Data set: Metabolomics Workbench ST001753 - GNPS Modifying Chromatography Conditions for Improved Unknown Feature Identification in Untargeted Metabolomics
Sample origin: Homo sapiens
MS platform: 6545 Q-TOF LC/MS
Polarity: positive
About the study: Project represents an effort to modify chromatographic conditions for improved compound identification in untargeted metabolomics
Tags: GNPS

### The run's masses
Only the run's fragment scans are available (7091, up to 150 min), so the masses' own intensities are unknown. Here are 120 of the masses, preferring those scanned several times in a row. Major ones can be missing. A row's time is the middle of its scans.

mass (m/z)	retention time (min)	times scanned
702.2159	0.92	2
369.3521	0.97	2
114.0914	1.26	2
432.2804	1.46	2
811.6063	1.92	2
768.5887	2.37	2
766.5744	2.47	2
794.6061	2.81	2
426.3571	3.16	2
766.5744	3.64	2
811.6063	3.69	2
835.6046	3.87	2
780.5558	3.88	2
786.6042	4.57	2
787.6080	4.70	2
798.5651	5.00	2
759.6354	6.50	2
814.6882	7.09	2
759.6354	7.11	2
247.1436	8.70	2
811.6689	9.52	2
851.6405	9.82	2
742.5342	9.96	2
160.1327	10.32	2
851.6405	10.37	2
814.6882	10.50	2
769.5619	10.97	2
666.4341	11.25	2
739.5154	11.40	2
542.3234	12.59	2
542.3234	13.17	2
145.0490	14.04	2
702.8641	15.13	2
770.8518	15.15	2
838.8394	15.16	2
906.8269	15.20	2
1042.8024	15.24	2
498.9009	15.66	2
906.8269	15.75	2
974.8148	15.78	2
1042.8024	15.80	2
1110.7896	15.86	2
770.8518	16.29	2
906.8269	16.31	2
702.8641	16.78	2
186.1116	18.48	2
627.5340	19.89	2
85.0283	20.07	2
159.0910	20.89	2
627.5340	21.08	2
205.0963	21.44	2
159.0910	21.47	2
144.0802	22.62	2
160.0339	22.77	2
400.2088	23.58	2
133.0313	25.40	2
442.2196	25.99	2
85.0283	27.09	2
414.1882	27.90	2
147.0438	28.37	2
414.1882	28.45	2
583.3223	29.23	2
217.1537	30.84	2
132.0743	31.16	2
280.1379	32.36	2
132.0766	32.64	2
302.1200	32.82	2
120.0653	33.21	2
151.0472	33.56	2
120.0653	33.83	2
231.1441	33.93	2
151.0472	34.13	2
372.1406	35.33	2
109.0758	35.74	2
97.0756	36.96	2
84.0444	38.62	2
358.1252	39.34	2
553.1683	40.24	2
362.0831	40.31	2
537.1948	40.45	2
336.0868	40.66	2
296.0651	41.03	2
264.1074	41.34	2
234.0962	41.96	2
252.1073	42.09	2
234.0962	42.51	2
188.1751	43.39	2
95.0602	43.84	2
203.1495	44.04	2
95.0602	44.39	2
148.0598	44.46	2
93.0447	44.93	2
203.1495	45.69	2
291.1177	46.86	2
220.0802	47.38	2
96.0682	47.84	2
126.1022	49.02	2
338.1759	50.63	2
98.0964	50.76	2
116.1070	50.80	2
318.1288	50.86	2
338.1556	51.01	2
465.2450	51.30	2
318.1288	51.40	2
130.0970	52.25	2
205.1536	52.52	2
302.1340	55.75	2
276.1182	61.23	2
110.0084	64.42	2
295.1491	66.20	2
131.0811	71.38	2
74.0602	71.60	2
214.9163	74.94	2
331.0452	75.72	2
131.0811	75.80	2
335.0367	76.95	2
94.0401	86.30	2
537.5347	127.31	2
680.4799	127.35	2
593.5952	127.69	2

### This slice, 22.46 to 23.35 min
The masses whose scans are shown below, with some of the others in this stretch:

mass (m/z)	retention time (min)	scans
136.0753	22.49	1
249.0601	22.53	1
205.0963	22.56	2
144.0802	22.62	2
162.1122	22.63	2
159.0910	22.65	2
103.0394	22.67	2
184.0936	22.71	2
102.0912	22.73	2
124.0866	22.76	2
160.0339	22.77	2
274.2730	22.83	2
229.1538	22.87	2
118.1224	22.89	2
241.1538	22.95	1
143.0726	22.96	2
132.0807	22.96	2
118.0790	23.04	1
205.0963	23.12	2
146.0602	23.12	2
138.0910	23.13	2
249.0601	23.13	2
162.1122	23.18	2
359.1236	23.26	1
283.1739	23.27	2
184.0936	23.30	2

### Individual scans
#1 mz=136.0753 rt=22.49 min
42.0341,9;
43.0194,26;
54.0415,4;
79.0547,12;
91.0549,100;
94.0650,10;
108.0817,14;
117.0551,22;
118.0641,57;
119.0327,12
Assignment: Peaks explained: 118.0641 C8H8N+, 108.0817 C7H10N+, 91.0549 C7H7+. Ion formula C8H10NO+; adduct and structure open. Estimated probability 1.00. Likely class: Organooxygen compounds.

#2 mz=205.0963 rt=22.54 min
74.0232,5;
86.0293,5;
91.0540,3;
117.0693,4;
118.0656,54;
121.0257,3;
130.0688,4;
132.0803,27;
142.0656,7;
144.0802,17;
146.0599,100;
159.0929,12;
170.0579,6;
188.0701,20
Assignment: Peaks explained: 146.0599 C9H8NO+, 132.0803 C9H10N+, 118.0656 C8H8N+. Ion C11H13N2O2+, likely [M+H]+ of C11H12N2O2; structure open. Estimated probability 0.96. Likely class: Indoles and derivatives.

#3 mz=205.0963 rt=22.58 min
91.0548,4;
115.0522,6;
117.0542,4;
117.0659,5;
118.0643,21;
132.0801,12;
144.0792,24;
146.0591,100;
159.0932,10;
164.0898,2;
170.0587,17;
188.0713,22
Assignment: Fragments: 188.0713 C11H10NO2+, 170.0587 C11H8NO+, 146.0591 C9H8NO+, 118.0643 C8H8N+. Ion C11H13N2O2+, likely [M+H]+ of C11H12N2O2; structure open. Estimated probability 0.96. Likely class: Indoles and derivatives.

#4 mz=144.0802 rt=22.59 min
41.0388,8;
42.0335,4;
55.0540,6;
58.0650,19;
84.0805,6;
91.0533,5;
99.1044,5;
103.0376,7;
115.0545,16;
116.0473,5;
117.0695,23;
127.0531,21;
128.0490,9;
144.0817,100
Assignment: Fragments: 128.0490 C9H6N+, 127.0531 C10H7+, 117.0695 C9H9+, 115.0545 C9H7+, 55.0540 C4H7+, 41.0388 C3H5+. Ion formula C10H10N+; adduct and structure open. Estimated probability 1.00.

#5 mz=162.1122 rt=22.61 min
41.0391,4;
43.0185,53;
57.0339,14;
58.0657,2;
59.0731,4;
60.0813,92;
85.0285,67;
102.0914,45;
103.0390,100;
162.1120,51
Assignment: Assigned product ions: 103.0390 C4H7O3+, 102.0914 C5H12NO+, 85.0285 C4H5O2+, 60.0813 C3H10N+, 57.0339 C3H5O+, 43.0185 C2H3O+. Ion formula C7H16NO3+; adduct and structure open. Estimated probability 1.00. Likely class: Organonitrogen compounds.

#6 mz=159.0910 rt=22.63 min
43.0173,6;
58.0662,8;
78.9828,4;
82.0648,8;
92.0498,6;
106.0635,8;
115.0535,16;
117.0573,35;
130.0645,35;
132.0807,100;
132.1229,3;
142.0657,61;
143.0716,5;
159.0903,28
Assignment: Fragment formulas: 142.0657 C10H8N+, 132.0807 C9H10N+. Ion C10H11N2+, likely [M+H]+ of C10H10N2; structure open. Estimated probability 0.78.

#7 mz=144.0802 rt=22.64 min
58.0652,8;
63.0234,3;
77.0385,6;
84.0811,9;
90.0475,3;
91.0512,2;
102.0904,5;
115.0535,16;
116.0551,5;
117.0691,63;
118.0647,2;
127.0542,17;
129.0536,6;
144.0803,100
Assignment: Fragments: 127.0542 C10H7+, 117.0691 C9H9+, 115.0535 C9H7+. Ion formula C10H10N+; adduct and structure open. May be an in-source fragment. Estimated probability 1.00.

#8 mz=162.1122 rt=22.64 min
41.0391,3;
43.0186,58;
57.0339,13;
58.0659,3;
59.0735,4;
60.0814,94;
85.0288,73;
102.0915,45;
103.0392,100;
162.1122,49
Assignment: Assigned product ions: 103.0392 C4H7O3+, 85.0288 C4H5O2+, 60.0814 C3H10N+, 43.0186 C2H3O+. Ion formula C7H16NO3+; adduct and structure open. Estimated probability 1.00. Likely class: Organonitrogen compounds.

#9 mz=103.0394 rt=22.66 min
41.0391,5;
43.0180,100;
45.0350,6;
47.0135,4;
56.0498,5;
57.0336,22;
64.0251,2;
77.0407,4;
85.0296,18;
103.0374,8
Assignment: Assigned product ions: 85.0296 C4H5O2+, 57.0336 C3H5O+, 43.0180 C2H3O+, 41.0391 C3H5+. Ion formula C4H7O3+; adduct and structure open. May be an in-source fragment. Estimated probability 1.00.

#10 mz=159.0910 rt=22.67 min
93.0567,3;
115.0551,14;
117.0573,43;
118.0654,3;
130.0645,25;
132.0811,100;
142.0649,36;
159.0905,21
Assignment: Peaks explained: 142.0649 C10H8N+, 132.0811 C9H10N+, 130.0645 C9H8N+, 115.0551 C9H7+. Ion C10H11N2+, likely [M+H]+ of C10H10N2; structure open. Estimated probability 0.81.

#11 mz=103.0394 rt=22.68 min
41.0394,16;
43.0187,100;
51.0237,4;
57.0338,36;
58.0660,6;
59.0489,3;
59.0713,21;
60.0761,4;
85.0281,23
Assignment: Assigned product ions: 85.0281 C4H5O2+, 57.0338 C3H5O+, 43.0187 C2H3O+. Ion formula C4H7O3+; adduct and structure open. Estimated probability 1.00.

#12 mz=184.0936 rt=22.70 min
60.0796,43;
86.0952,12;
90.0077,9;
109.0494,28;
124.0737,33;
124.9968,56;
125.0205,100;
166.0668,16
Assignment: Ion formula probably C7H15NNaO3+. This spectrum alone may not be enough to confirm it. Estimated probability 0.63.
Ranked candidates for C7H16NO3 [M+Na]+:
  Carnitine, C[N+](C)(C)CC(O)CC(=O)O, p=0.25
  other, p=0.75

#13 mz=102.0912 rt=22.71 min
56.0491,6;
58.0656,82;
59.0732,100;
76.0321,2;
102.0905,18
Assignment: Fragments: 58.0656 C3H8N+, 56.0491 C3H6N+. Ion formula C5H12NO+; adduct and structure open. Estimated probability 0.97. Likely class: Organonitrogen compounds.

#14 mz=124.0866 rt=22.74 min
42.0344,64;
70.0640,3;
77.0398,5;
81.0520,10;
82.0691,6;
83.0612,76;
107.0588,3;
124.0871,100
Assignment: Fragments: 83.0612 C4H7N2+, 70.0640 C4H8N+, 42.0344 C2H4N+. Ion formula C6H10N3+; adduct and structure open. Estimated probability 1.00.

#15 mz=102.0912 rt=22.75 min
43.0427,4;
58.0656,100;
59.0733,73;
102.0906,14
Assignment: [M]+ of C5H12NO; probably Glycine betaine aldehyde, C[N+](C)(C)CC=O or a near isomer. Estimated probability 0.73.
Ranked candidates for C5H12NO [M]+:
  Glycine betaine aldehyde, C[N+](C)(C)CC=O, p=0.42
  other, p=0.58

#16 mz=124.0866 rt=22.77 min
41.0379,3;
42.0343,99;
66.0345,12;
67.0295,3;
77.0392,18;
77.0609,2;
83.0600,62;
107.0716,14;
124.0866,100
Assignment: Assigned ions: 83.0600 C4H7N2+, 66.0345 C4H4N+, 42.0343 C2H4N+. Ion formula C6H10N3+; adduct and structure open. Estimated probability 0.98.

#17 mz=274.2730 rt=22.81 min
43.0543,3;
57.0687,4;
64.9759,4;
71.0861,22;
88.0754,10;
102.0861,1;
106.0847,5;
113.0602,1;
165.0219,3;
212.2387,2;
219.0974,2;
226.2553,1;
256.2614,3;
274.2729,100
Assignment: Assigned product ions: 88.0754 C4H10NO+, 71.0861 C5H11+, 57.0687 C4H9+. Ion C16H36NO2+, likely [M+H]+ of C16H35NO2; structure open. Estimated probability 0.93.
Ranked candidates:
  Lauryldiethanolamine, CCCCCCCCCCCCN(CCO)CCO as [M+H]+, p=0.39
  Palmitic acid, CCCCCCCCCCCCCCCC(=O)O as [M+NH4]+, p=0.08
  other, p=0.53

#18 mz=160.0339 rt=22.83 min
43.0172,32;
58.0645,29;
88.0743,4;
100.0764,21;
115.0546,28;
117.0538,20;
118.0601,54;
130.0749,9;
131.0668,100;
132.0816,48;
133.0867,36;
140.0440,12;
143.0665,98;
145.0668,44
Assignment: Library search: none. Formula: undetermined. Small ions: 115.0546 C9H7+.

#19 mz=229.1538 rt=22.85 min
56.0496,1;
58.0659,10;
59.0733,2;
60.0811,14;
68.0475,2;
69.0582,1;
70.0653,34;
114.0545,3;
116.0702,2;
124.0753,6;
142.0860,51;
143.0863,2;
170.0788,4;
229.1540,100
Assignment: Assigned product ions: 142.0860 C7H12NO2+, 70.0653 C4H8N+, 60.0811 C3H10N+, 58.0659 C3H8N+. Tentatively Tmap, CC(C(=O)N1CCCC1C(=O)[O-])[N+](C)(C)C or a related isomer (C11H21N2O3, [M]+). Estimated probability 0.51. Likely class: Carboxylic acids and derivatives.
Ranked candidates for C11H20N2O3 [M]+:
  Tmap, CC(C(=O)N1CCCC1C(=O)[O-])[N+](C)(C)C, p=0.41
  other, p=0.59

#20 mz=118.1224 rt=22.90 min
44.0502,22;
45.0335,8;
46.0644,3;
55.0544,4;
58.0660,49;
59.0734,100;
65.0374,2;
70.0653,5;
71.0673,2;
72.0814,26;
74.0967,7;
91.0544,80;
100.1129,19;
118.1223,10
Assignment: Fragments: 72.0814 C4H10N+, 58.0660 C3H8N+. [M+H]+ of C6H15NO, probably N,N-Diethylethanolamine, CCN(CC)CCO. Estimated probability 0.77. Likely class: Organonitrogen compounds.
Ranked candidates for C6H15NO [M+H]+:
  N,N-Diethylethanolamine, CCN(CC)CCO, p=0.77
  other, p=0.23

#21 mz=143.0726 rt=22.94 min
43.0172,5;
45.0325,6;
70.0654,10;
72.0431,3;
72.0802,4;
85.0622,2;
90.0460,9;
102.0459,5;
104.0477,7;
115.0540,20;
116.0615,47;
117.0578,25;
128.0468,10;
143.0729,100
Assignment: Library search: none. Formula: undetermined. Mass differences fit HCN to 116.0615. Small ions: 115.0540 C9H7+.

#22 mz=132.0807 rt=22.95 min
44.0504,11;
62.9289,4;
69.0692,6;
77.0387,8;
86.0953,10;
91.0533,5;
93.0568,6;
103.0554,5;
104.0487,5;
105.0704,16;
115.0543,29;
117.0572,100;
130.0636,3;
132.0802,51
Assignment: Fragment formulas: 115.0543 C9H7+, 105.0704 C8H9+, 44.0504 C2H6N+. Ion formula C9H10N+; adduct and structure open. Estimated probability 1.00. Likely class: Indoles and derivatives.

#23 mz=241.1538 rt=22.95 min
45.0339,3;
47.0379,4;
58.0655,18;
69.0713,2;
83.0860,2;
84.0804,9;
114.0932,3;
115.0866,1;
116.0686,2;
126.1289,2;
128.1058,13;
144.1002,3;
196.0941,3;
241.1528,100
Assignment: Fragments: 128.1058 C7H14NO+, 58.0655 C3H8N+. Ion formula C12H21N2O3+; adduct and structure open. Estimated probability 1.00. Likely class: Carboxylic acids and derivatives.

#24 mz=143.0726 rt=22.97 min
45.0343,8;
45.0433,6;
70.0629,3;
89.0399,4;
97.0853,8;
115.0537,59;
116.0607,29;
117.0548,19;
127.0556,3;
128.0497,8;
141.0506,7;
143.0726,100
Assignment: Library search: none. Formula: undetermined. Mass differences fit HCN to 116.0607. Small ions: 128.0497 C9H6N+, 115.0537 C9H7+, 45.0343 C2H5O+.

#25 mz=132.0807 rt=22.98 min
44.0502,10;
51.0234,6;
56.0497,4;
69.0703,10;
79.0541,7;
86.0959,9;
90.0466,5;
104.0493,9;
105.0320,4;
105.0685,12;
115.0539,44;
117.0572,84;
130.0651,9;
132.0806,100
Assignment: Assigned ions: 115.0539 C9H7+, 104.0493 C7H6N+, 44.0502 C2H6N+. Ion formula C9H10N+; adduct and structure open. Estimated probability 1.00. Likely class: Indoles and derivatives.

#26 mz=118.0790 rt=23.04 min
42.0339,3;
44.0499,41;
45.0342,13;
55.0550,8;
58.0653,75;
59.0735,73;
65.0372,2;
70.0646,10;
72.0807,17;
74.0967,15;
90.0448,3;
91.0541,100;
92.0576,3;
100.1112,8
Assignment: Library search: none. Formula: undetermined. Small ions: 91.0541 C7H7+. Possible markers: 91.0541 (benzyl or tropylium).

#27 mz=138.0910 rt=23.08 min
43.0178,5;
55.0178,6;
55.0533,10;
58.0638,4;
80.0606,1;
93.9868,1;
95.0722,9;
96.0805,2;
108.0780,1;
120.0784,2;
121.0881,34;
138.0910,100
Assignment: Fragment formulas: 58.0638 C3H8N+, 55.0533 C4H7+, 55.0178 C3H3O+, 43.0178 C2H3O+. Ion C8H12NO+, likely [M+H]+ of C8H11NO; structure open. Estimated probability 0.70.
Ranked candidates:
  2,4,6-Trimethylpyridine 1-oxide, Cc1cc(C)[n+]([O-])c(C)c1 as [M+H]+, p=0.25
  1-hydroxy-2,4,5-trimethylpyridin-1-ium, Cc1cc(C)[n+](O)cc1C as [M]+, p=0.13
  1-hydroxy-2,3,6-trimethylpyridin-1-ium, Cc1ccc(C)[n+](O)c1C as [M]+, p=0.09
  1-hydroxy-2,3,4-trimethylpyridin-1-ium, Cc1cc[n+](O)c(C)c1C as [M]+, p=0.07
  2,3,5-trimethyl-1-oxidopyridin-1-ium, Cc1cc(C)c(C)[n+]([O-])c1 as [M+H]+, p=0.04
  other, p=0.42

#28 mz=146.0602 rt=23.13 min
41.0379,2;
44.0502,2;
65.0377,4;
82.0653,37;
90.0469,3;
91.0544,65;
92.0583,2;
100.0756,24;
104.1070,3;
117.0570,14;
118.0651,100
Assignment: Fragments: 118.0651 C8H8N+, 91.0544 C7H7+, 65.0377 C5H5+. Ion formula C9H8NO+; adduct and structure open. May be an in-source fragment. Estimated probability 1.00.

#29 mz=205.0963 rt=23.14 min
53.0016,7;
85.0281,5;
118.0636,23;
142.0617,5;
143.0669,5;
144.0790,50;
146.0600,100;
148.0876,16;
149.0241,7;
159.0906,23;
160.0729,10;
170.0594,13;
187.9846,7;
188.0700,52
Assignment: Fragment formulas: 188.0700 C11H10NO2+, 146.0600 C9H8NO+. Putatively Tryptophan (C11H12N2O2, [M+H]+): NC(Cc1c[nH]c2ccccc12)C(=O)O. Compound class: Indoles and derivatives.

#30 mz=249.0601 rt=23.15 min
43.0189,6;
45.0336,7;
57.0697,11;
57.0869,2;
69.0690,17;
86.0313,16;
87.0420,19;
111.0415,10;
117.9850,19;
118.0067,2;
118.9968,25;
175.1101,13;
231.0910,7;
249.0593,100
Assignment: Appears at about the same time as scan 29, and together they fit one molecule, C11H12N2O2, as [M+H]+ there and [M+2Na-H]+ here. Without that clue: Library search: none. Formula: undetermined. Small ions: 57.0697 C4H9+, 45.0336 C2H5O+, 43.0189 C2H3O+.

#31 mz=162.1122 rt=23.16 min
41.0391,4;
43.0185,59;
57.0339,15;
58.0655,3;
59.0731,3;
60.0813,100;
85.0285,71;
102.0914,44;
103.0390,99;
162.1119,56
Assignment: Peaks explained: 103.0390 C4H7O3+, 85.0285 C4H5O2+, 60.0813 C3H10N+. Ion formula C7H16NO3+; adduct and structure open. Estimated probability 1.00. Likely class: Organonitrogen compounds.

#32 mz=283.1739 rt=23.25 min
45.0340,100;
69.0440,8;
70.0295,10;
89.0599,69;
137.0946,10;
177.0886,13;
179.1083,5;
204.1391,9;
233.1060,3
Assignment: Ion formula probably C12H27O7+. May be an in-source fragment. Estimated probability 0.75.

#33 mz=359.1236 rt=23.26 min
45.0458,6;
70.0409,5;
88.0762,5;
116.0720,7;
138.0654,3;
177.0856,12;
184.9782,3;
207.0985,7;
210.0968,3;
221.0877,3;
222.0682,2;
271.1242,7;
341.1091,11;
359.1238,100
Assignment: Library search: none. Formula: undetermined. Small ions: 88.0762 C4H10NO+.

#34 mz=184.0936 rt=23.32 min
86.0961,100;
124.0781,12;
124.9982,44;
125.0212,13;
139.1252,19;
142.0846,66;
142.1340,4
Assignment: Ion formula probably C7H15NNaO3+. This spectrum alone may not be enough to confirm it. Estimated probability 0.64.
Ranked candidates for C7H16NO3 [M+Na]+:
  Carnitine, C[N+](C)(C)CC(O)CC(=O)O, p=0.25
  other, p=0.75

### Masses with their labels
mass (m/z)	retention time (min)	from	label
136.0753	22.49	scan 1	C8H10NO+
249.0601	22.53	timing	probably [M+2Na-H]+ of the molecule that gives 205.0963 (C11H12N2O2)
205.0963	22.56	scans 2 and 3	probably C11H12N2O2 [M+H]+
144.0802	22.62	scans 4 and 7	C10H10N+
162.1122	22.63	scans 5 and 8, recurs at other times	C7H16NO3+ (perhaps background, or a peak's tail)
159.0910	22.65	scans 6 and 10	probably C10H10N2 [M+H]+
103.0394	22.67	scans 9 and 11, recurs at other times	C4H7O3+ (perhaps background, or a peak's tail)
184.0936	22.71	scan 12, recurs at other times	tentatively C7H15NNaO3+ (perhaps background, or a peak's tail)
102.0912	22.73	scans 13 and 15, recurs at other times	likely Glycine betaine aldehyde or an isomer, C5H12NO [M]+ (perhaps background, or a peak's tail)
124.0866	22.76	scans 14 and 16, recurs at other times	C6H10N3+ (perhaps background, or a peak's tail)
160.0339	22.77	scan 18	no label
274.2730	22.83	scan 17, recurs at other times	probably C16H35NO2 [M+H]+ (perhaps background, or a peak's tail)
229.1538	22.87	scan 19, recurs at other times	tentatively Tmap or an isomer, C11H21N2O3 [M]+ (perhaps background, or a peak's tail)
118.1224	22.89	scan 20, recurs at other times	likely N,N-Diethylethanolamine, C6H15NO [M+H]+, usually a lab contaminant (perhaps background, or a peak's tail)
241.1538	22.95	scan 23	C12H21N2O3+
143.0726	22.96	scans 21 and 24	no label
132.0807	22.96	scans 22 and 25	C9H10N+
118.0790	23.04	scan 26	no label
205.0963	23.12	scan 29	putatively Tryptophan, C11H12N2O2 [M+H]+
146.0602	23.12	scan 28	C9H8NO+
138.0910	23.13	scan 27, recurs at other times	probably C8H11NO [M+H]+ (perhaps background, or a peak's tail)
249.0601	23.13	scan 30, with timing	probably [M+2Na-H]+ of the molecule that gives 205.0963 (putatively Tryptophan)
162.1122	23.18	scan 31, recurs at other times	C7H16NO3+ (perhaps background, or a peak's tail)
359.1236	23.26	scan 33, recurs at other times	no label (perhaps background, or a peak's tail)
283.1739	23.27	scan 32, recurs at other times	tentatively C12H27O7+ (perhaps background, or a peak's tail)
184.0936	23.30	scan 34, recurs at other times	tentatively C7H15NNaO3+ (perhaps background, or a peak's tail)

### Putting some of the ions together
- At 22.56 min, 2 masses probably come from one molecule, C11H12N2O2: 205.0963 [M+H]+ and 249.0601 [M+2Na-H]+.
- At 23.12 min, 2 masses probably come from one molecule, putatively Tryptophan (C11H12N2O2): 205.0963 [M+H]+ and 249.0601 [M+2Na-H]+.